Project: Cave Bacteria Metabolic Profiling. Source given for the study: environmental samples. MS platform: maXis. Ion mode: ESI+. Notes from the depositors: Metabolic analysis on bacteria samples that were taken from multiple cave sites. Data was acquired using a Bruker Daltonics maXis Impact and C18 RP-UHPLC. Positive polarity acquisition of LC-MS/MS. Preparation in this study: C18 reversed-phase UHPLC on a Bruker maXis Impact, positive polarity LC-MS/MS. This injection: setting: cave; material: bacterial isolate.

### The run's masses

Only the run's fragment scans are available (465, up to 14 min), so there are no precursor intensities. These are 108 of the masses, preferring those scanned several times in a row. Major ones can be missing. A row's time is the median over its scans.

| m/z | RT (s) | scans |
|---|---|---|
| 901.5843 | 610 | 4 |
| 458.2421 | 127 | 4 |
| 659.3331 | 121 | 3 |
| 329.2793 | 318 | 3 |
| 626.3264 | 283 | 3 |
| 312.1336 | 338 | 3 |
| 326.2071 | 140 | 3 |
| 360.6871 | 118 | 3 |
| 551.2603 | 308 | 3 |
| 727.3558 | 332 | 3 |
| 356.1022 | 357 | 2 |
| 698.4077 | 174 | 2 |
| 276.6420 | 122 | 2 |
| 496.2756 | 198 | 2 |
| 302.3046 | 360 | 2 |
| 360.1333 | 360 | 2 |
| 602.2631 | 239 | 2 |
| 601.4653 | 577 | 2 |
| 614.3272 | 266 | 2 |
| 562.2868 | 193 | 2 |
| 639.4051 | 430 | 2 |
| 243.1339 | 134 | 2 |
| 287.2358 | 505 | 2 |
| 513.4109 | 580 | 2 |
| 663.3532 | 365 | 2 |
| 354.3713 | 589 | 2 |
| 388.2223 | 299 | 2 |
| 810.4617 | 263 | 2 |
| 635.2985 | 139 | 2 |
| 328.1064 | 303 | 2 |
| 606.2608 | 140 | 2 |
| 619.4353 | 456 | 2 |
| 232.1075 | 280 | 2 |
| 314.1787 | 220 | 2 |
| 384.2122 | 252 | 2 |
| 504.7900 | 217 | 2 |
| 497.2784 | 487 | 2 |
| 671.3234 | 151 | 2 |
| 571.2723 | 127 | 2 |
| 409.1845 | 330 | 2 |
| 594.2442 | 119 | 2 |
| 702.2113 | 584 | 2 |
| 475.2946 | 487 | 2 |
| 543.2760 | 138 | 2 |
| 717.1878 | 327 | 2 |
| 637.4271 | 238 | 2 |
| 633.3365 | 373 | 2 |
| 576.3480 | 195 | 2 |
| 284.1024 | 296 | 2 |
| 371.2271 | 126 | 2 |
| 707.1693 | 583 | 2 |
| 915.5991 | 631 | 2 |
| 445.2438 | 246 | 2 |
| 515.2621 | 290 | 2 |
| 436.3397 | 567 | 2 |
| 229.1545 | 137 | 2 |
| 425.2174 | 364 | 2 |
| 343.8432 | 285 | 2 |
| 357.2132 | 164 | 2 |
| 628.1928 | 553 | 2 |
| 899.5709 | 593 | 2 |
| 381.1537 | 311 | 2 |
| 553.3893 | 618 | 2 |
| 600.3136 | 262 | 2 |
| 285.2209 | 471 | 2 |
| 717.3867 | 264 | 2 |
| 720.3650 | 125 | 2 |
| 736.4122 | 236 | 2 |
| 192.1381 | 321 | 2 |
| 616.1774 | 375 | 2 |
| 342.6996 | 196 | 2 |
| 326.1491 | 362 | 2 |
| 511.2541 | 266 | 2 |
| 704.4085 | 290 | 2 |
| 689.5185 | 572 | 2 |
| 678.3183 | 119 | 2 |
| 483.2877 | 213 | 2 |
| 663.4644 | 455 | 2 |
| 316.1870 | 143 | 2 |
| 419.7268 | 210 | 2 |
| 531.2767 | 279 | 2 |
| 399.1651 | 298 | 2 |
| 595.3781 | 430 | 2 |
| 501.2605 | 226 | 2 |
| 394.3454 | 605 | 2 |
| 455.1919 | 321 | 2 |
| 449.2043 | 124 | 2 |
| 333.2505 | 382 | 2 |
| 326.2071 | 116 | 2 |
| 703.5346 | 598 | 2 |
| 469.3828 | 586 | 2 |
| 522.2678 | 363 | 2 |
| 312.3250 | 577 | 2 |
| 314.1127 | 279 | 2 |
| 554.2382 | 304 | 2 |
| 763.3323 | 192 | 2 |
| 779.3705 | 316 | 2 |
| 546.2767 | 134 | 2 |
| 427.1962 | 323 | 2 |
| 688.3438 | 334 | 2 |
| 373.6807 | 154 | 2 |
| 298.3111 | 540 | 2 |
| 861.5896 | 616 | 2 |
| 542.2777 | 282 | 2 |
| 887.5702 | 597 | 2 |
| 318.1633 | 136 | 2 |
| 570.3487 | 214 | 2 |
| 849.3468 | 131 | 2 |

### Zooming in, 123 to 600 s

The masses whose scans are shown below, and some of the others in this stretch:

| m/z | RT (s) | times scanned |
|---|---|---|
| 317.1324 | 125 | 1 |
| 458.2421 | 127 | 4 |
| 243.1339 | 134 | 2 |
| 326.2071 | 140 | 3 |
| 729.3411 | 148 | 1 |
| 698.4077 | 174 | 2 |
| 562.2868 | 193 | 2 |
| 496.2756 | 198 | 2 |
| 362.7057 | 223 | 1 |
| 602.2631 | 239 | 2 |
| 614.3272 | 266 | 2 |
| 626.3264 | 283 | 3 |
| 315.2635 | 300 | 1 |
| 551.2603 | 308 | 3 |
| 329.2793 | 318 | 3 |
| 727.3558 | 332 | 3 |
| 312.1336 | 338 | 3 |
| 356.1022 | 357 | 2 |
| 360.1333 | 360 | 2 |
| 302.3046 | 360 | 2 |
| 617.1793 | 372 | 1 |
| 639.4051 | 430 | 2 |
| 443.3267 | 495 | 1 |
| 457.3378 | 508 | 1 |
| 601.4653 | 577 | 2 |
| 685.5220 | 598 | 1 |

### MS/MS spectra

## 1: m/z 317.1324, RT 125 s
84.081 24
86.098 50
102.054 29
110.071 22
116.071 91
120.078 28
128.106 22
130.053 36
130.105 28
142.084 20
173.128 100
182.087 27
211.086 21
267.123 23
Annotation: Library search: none. No confident formula. By mass alone: 116.071 C5H10NO2+, 102.054 C4H8NO2+, 86.098 C5H12N+, 84.081 C5H10N+.

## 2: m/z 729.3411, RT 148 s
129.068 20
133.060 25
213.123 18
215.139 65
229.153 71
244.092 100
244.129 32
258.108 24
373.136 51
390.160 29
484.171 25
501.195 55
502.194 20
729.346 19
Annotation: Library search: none. Ranked ion formulas (unconfirmed): C41H49N2O10+ 0.16.

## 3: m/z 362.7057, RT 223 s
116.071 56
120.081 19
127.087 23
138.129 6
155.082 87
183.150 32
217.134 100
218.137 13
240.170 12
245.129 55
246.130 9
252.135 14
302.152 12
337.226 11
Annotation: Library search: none. No confident formula. By mass alone: 138.129 C9H16N+, 116.071 C5H10NO2+.

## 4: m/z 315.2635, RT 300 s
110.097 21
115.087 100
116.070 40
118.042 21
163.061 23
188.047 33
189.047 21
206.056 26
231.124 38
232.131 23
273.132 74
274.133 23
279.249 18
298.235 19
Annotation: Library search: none. No confident formula. By mass alone: 116.070 C5H10NO2+, 115.087 C5H11N2O+.

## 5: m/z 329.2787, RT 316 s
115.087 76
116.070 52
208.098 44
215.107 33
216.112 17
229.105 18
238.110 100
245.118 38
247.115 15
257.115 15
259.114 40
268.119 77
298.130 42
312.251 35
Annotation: The ion is C18H37N2O3+. Much of the strong signal is not assigned to this ion.

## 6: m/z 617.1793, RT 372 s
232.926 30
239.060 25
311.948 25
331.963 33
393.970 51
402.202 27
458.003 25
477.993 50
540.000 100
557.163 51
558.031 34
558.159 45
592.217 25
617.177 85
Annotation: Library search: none. No confident formula. Neutral losses: C2H4O2 to 557.163.

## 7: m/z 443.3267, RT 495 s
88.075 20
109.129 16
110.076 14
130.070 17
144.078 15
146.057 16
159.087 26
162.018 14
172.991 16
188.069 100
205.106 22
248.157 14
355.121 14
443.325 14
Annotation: Best ion formula, uncertain: C27H43N2O3+. Much of the strong signal is not assigned to this ion.

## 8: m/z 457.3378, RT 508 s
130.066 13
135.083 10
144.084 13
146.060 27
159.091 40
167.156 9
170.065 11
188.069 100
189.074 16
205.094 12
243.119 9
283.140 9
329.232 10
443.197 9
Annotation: Best ion formula, uncertain: C28H45N2O3+.
Peaks:
m/z 243.119 C19H15+
m/z 188.069 C11H10NO2+
m/z 167.156 C10H19N2+
m/z 159.091 C10H11N2+
m/z 146.060 C9H8NO+
m/z 130.066 C9H8N+

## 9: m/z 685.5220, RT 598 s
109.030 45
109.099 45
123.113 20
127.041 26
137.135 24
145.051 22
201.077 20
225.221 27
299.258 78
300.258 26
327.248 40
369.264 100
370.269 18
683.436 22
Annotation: Best ion formula, uncertain: C39H73O9+. This ion alone may not settle the call.
Peaks:
m/z 369.264 C21H37O5+
m/z 299.258 C18H35O3+
m/z 225.221 C15H29O+
m/z 201.077 C9H13O5+
m/z 145.051 C6H9O4+
m/z 127.041 C6H7O3+
m/z 109.030 C6H5O2+

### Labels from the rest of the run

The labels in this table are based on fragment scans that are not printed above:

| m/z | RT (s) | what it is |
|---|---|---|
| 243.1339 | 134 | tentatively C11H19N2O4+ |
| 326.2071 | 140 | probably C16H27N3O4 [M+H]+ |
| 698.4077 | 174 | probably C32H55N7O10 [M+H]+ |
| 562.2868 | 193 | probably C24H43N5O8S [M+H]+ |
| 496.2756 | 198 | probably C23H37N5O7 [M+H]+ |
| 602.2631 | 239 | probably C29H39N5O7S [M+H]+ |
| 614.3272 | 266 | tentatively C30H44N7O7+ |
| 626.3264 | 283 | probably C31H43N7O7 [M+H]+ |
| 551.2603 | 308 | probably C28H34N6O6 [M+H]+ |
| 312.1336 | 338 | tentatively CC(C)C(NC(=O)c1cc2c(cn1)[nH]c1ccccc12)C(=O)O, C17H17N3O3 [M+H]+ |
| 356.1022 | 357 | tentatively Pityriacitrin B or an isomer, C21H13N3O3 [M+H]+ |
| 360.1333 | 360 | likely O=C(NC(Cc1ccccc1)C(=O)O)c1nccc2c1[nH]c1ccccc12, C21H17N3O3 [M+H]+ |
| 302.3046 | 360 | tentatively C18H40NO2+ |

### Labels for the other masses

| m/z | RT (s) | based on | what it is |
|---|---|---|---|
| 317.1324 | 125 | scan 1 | unlabelled |
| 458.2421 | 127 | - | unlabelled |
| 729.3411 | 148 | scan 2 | unlabelled |
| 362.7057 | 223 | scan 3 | unlabelled |
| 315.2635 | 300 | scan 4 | unlabelled |
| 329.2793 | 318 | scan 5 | probably C18H37N2O3+ (the spectrum may be mixed) |
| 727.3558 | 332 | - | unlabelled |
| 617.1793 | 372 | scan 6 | unlabelled |
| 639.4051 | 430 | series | likely an ethoxylated polymer, one of a series with steps of C2H4O |
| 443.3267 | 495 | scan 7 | tentatively C27H43N2O3+ (the spectrum may be mixed) |
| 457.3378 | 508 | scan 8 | tentatively C28H45N2O3+ |
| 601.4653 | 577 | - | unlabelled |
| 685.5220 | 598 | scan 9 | tentatively C39H73O9+ |